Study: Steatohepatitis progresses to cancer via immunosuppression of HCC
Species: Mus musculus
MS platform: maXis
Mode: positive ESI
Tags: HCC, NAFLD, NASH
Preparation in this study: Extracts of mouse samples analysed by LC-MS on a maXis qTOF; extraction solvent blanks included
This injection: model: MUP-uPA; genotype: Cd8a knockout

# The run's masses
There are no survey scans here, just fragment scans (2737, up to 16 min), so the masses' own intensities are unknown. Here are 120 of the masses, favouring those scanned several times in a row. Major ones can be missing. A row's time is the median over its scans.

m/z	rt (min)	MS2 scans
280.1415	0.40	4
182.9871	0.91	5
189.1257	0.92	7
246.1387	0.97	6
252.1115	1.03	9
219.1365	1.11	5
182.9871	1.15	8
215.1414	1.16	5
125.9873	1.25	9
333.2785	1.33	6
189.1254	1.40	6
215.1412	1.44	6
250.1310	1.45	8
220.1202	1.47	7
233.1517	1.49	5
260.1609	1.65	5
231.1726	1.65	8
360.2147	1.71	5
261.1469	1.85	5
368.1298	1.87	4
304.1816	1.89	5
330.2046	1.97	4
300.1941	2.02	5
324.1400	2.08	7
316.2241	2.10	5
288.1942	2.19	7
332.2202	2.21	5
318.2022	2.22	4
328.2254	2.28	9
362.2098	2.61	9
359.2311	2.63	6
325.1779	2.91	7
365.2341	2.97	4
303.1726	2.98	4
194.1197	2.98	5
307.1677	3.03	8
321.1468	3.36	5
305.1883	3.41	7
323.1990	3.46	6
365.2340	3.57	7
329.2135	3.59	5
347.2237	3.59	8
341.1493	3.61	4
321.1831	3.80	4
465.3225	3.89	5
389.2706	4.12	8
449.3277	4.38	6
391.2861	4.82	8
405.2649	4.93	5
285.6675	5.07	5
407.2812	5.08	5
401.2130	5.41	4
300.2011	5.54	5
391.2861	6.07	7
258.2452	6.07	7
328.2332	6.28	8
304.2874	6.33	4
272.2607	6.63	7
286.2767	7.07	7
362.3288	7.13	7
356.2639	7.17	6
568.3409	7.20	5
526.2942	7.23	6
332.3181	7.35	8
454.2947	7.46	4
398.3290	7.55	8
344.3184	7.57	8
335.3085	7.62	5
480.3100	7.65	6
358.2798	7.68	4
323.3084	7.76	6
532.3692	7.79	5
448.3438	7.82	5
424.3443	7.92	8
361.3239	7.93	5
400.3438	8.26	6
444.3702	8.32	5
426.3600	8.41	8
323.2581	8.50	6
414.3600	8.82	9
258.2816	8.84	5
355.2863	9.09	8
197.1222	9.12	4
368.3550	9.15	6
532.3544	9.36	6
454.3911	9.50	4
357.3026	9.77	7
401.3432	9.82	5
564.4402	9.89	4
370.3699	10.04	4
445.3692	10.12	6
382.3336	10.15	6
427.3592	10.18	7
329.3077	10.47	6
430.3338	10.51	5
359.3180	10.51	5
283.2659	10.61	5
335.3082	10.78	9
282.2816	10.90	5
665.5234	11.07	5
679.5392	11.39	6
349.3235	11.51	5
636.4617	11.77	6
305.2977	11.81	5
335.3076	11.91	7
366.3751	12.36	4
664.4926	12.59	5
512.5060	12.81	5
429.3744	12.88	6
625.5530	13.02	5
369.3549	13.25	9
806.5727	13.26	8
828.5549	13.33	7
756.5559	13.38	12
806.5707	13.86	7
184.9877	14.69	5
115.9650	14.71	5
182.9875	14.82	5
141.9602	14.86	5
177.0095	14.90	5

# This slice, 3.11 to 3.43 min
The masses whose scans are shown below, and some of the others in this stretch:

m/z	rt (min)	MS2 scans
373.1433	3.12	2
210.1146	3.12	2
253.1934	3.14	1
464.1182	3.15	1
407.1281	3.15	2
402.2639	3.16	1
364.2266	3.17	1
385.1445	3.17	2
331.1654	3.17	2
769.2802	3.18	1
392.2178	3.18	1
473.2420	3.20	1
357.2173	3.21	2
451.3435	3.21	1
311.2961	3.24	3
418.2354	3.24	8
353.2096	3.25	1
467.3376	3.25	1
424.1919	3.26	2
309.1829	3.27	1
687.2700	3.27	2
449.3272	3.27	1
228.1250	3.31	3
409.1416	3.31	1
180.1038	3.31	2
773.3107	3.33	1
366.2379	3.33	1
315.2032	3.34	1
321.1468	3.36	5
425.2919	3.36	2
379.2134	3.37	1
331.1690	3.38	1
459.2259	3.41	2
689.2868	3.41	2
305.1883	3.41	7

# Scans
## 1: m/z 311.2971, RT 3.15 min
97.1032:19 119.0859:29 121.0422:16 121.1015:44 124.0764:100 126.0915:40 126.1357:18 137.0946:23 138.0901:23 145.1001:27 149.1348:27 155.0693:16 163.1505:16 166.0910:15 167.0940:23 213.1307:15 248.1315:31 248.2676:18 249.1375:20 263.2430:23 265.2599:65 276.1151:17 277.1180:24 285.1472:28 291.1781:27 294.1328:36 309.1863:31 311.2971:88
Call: Composition C20H39O2+; not identified further. This scan alone may not settle the call. Much of the strong signal is not assigned to this ion.

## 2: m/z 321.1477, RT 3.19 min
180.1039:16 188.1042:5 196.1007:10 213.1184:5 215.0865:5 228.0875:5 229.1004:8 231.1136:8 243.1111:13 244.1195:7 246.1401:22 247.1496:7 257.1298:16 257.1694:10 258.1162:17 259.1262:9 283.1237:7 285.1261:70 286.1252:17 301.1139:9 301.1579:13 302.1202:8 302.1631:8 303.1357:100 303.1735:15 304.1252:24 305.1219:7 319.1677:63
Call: Ion formula probably C16H21N2O5+. (p = 0.65).
Possible structures for C16H20N2O5 [M+H]+ (probability): Cc1ncc(CO)c(Cc2nc(C)c(O)c(CO)c2CO)c1O, p=12%; Cc1ncc(CO)c(CO)c1Oc1c(C)ncc(CO)c1CO, p=3%; none of these, p=85%
Fragment ions: 303.1357 = C16H19N2O4+ (loss of H2O); 285.1261 = C16H17N2O3+ (loss of 2 H2O); 258.1162 = C15H16NO3+ (loss of CH5NO2); 257.1298 = C15H17N2O2+ (loss of CH2O2 + H2O); 244.1195 = C11H18NO5+ (loss of C5H3N); 231.1136 = C13H15N2O2+ (loss of C3H6O3); 229.1004 = C13H13N2O2+ (loss of C3H8O3); 228.0875 = C10H14NO5+ (loss of C6H7N); 180.1039 = C10H14NO2+

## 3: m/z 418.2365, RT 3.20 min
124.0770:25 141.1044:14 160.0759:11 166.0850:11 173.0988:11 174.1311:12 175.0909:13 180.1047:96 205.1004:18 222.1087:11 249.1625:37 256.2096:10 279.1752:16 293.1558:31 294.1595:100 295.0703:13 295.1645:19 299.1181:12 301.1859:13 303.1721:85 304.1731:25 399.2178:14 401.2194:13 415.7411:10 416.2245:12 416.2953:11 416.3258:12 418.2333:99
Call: Ion formula probably C23H28N7O+. This scan alone may not settle the call. (p = 0.72).
Possible structures for C23H27N7O [M+H]+ (probability): O=C1NCC2(CCCC2)n2c1cc1cnc(Nc3ccc(N4CCCCC4)cn3)nc12, p=13%; none of these, p=87%
Fragment ions: 418.2333 = precursor; 299.1181 = C20H15N2O+; 294.1595 = C18H20N3O+; 293.1558 = C16H17N6+; 205.1004 = C16H13+; 174.1311 = C12H16N+; 173.0988 = C12H13O+; 160.0759 = C10H10NO+; 141.1044 = C7H13N2O+; 124.0770 = C7H10NO+

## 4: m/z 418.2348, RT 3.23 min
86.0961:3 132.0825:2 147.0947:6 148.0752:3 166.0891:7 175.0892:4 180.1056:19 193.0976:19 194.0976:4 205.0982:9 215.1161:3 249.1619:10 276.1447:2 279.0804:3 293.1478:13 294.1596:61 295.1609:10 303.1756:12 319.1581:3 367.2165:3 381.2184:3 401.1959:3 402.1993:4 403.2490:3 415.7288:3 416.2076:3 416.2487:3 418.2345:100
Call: Ion formula probably C23H28N7O+. This scan alone may not settle the call. (p = 0.68).
Possible structures for C23H27N7O [M+H]+ (probability): O=C1NCC2(CCCC2)n2c1cc1cnc(Nc3ccc(N4CCCCC4)cn3)nc12, p=13%; none of these, p=87%
Fragment ions: 418.2345 = precursor; 319.1581 = C19H19N4O+ (loss of C4H9N3); 294.1596 = C18H20N3O+; 194.0976 = C14H12N+; 175.0892 = C10H11N2O+; 147.0947 = C9H11N2+; 86.0961 = C5H12N+

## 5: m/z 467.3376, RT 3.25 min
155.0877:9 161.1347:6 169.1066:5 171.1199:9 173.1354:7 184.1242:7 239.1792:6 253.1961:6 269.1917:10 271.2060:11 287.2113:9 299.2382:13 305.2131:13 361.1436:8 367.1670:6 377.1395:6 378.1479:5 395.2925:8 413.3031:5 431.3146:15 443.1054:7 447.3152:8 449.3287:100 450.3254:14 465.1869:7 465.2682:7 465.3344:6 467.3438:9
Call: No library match. Tentative formulas, best first: C26H44N4NaO2+ 0.12. Losses from the precursor: H2O to 449.3287, 2 H2O to 431.3146.

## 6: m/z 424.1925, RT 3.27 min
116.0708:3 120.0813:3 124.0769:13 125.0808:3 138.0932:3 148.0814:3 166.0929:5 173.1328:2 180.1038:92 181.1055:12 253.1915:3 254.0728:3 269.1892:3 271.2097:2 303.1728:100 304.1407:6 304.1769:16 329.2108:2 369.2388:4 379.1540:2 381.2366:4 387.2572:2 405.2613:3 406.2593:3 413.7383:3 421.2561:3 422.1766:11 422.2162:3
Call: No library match. Tentative formulas, best first: C20H30N3O5S+ 0.09.

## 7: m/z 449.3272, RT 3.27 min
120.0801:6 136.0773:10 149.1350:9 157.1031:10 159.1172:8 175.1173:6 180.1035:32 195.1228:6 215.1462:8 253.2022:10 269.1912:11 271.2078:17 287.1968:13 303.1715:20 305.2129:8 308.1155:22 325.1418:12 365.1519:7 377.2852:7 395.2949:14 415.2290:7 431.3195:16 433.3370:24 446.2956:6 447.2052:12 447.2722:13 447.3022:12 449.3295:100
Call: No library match. Formula: undetermined. Losses from the precursor: H2O to 431.3195, 3 H2O to 395.2949. By mass alone: 149.1350 C11H17+.

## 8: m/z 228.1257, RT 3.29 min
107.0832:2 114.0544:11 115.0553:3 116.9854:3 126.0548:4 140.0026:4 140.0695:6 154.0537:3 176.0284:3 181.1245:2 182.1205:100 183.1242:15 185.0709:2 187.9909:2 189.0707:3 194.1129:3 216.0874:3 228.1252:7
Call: Likely formula C11H17NO4 ([M+H]+, ion C11H18NO4+). This scan alone may not settle the call. (p = 0.76).
Fragment ions: 228.1252 = precursor; 182.1205 = C10H16NO2+ (loss of CH2O2); 126.0548 = C6H8NO2+; 114.0544 = C5H8NO2+

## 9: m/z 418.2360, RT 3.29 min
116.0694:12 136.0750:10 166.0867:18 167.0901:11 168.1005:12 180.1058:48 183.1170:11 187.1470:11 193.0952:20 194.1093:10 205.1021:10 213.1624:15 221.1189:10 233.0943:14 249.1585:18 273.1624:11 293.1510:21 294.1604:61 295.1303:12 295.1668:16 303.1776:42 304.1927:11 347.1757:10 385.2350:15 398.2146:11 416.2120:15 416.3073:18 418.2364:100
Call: Likely formula C23H27N7O ([M+H]+, ion C23H28N7O+). This scan alone may not settle the call. (p = 0.70).
Possible structures for C23H27N7O [M+H]+ (probability): O=C1NCC2(CCCC2)n2c1cc1cnc(Nc3ccc(N4CCCCC4)cn3)nc12, p=13%; none of these, p=87%
Fragment ions: 418.2364 = precursor; 304.1927 = C14H22N7O+; 295.1668 = C16H19N6+; 295.1303 = C15H15N6O+; 294.1604 = C18H20N3O+; 293.1510 = C16H17N6+; 221.1189 = C9H13N6O+; 205.1021 = C16H13+; 183.1170 = C14H15+

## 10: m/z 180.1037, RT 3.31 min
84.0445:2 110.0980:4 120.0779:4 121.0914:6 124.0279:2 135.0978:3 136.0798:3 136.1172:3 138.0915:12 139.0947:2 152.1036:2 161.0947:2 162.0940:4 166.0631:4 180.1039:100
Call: Likely formula C10H13NO2 ([M+H]+, ion C10H14NO2+). (p = 0.80).
Possible structures for C10H13NO2 [M+H]+ (probability): phenacetin, CCOc1ccc(NC(C)=O)cc1, p=10%; CC(=O)c1cc(C)n2c1CC(O)C2 (in silico), p=3%; none of these, p=87%
Fragment ions: 180.1039 = precursor; 162.0940 = C10H12NO+ (loss of H2O); 138.0915 = C8H12NO+ (loss of C2H2O); 110.0980 = C7H12N+ (loss of C3H2O2); 84.0445 = C4H6NO+ (loss of C6H8O)

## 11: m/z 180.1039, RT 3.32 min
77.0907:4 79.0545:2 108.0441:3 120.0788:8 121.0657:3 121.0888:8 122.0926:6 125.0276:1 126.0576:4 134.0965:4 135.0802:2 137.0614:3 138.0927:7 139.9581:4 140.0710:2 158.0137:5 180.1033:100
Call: Likely formula C10H13NO2 ([M+H]+, ion C10H14NO2+). (p = 0.85).
Fragment ions: 180.1033 = precursor; 140.0710 = C7H10NO2+ (loss of C3H4); 138.0927 = C8H12NO+ (loss of C2H2O); 137.0614 = C8H9O2+ (loss of C2H5N); 135.0802 = C9H11O+ (loss of CH3NO); 134.0965 = C9H12N+ (loss of CH2O2); 126.0576 = C6H8NO2+ (loss of C4H6); 121.0657 = C8H9O+ (loss of C2H5NO); 108.0441 = C6H6NO+ (loss of C4H8O); 79.0545 = C6H7+

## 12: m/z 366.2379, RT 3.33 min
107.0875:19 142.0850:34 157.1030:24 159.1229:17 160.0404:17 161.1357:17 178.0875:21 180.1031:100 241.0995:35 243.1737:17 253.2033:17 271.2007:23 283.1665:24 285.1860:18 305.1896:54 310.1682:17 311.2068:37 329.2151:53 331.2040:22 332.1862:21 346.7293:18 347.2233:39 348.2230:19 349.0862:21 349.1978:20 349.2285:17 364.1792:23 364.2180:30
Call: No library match. Formula: undetermined. Losses from the precursor: H2O + NH3 to 331.2040. By mass alone: 107.0875 C8H11+.

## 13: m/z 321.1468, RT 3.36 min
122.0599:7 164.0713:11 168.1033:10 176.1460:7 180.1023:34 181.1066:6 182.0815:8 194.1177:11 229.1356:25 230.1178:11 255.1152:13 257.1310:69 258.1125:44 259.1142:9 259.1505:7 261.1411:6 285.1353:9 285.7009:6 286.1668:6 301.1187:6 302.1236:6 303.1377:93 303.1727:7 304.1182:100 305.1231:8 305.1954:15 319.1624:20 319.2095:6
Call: Ion formula probably C16H21N2O5+. (p = 0.78).
Fragment ions: 304.1182 = C16H18NO5+ (loss of NH3); 303.1377 = C16H19N2O4+ (loss of H2O); 258.1125 = C15H16NO3+ (loss of CH5NO2); 257.1310 = C15H17N2O2+ (loss of CH2O2 + H2O); 255.1152 = C15H15N2O2+; 230.1178 = C14H16NO2+ (loss of C2H5NO3); 229.1356 = C14H17N2O+ (loss of C2H4O4); 194.1177 = C11H16NO2+; 182.0815 = C9H12NO3+; 180.1023 = C10H14NO2+; 176.1460 = C12H18N+; 168.1033 = C9H14NO2+; 164.0713 = C9H10NO2+; 122.0599 = C7H8NO+

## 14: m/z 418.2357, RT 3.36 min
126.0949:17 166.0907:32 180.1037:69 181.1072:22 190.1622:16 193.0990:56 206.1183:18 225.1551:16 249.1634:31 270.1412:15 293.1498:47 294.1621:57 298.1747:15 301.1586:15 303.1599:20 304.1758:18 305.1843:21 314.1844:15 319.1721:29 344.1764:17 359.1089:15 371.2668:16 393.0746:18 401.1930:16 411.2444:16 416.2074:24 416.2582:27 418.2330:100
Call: Ion formula probably C20H33N3NaO5+. Another ion of the same compound would help confirm this. (p = 0.63).
Fragment ions: 418.2330 = precursor; 314.1844 = C16H25N3NaO2+; 305.1843 = C15H26N2NaO3+; 301.1586 = C17H21N2O3+; 298.1747 = C12H25N3NaO4+; 294.1621 = C18H20N3O+; 190.1622 = C13H20N+; 180.1037 = C10H14NO2+

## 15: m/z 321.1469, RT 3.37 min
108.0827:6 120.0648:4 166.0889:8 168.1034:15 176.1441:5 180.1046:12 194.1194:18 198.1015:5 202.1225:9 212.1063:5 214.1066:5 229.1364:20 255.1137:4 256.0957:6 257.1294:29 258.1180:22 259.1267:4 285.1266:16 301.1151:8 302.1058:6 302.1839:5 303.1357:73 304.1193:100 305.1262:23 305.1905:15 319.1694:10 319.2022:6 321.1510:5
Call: Ion formula probably C16H21N2O5+. (p = 0.78).
Fragment ions: 304.1193 = C16H18NO5+ (loss of NH3); 303.1357 = C16H19N2O4+ (loss of H2O); 285.1266 = C16H17N2O3+ (loss of 2 H2O); 257.1294 = C15H17N2O2+ (loss of CH2O2 + H2O); 256.0957 = C15H14NO3+; 255.1137 = C15H15N2O2+; 229.1364 = C14H17N2O+ (loss of C2H4O4); 214.1066 = C10H16NO4+; 202.1225 = C13H16NO+; 194.1194 = C11H16NO2+; 180.1046 = C10H14NO2+; 176.1441 = C12H18N+; 168.1034 = C9H14NO2+; 166.0889 = C9H12NO2+; 120.0648 = C4H10NO3+; 108.0827 = C7H10N+

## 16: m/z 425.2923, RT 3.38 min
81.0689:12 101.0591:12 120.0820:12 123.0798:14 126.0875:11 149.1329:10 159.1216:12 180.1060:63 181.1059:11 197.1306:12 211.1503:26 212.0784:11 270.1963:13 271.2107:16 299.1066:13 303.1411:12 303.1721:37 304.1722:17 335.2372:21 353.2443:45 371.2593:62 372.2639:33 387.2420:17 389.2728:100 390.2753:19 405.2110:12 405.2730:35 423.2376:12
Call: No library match. Formula: undetermined. Losses from the precursor: 2 H2O to 389.2728, 3 H2O to 371.2593.

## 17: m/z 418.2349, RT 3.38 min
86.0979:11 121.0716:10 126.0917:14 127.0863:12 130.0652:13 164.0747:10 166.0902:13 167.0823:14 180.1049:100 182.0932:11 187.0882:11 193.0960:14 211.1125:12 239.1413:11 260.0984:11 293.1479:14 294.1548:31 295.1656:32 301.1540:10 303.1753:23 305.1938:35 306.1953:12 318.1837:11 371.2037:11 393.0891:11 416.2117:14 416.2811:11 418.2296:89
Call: Ion formula probably C20H33N3NaO5+. Another ion of the same compound would help confirm this. (p = 0.57).
Fragment ions: 418.2296 = precursor; 303.1753 = C17H23N2O3+; 293.1479 = C13H22N2NaO4+; 193.0960 = C8H14N2NaO2+; 187.0882 = C11H11N2O+; 180.1049 = C10H14NO2+; 86.0979 = C5H12N+

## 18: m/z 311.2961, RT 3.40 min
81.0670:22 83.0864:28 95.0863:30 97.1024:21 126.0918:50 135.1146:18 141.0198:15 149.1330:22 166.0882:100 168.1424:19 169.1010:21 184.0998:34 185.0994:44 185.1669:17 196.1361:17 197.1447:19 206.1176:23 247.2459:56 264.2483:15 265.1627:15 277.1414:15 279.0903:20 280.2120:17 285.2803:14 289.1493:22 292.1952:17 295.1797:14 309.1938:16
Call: Ion formula probably C20H39O2+. This scan alone may not settle the call. Much of the strong signal is not assigned to this ion.

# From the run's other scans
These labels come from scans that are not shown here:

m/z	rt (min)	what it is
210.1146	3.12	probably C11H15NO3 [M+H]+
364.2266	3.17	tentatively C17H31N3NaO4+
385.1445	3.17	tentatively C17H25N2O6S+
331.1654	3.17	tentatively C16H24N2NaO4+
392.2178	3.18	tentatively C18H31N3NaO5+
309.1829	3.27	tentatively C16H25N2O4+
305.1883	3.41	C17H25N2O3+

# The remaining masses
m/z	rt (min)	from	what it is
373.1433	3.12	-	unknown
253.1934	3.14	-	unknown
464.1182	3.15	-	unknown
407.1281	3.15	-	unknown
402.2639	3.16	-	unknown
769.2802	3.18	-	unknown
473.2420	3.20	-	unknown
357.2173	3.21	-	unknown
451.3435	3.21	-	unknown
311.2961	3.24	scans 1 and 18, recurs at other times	probably C20H39O2+ (the spectrum may be mixed) (perhaps background, or a peak's tail)
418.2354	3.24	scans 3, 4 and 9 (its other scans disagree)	probably C23H27N7O [M+H]+
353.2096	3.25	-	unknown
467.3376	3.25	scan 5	unknown
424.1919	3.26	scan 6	unknown
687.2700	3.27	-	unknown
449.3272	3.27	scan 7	unknown
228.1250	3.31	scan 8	probably C11H17NO4 [M+H]+
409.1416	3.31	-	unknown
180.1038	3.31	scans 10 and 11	probably C10H13NO2 [M+H]+
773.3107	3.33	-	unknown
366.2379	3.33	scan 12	unknown
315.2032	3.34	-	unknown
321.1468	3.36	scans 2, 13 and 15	tentatively C16H21N2O5+
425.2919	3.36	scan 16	unknown
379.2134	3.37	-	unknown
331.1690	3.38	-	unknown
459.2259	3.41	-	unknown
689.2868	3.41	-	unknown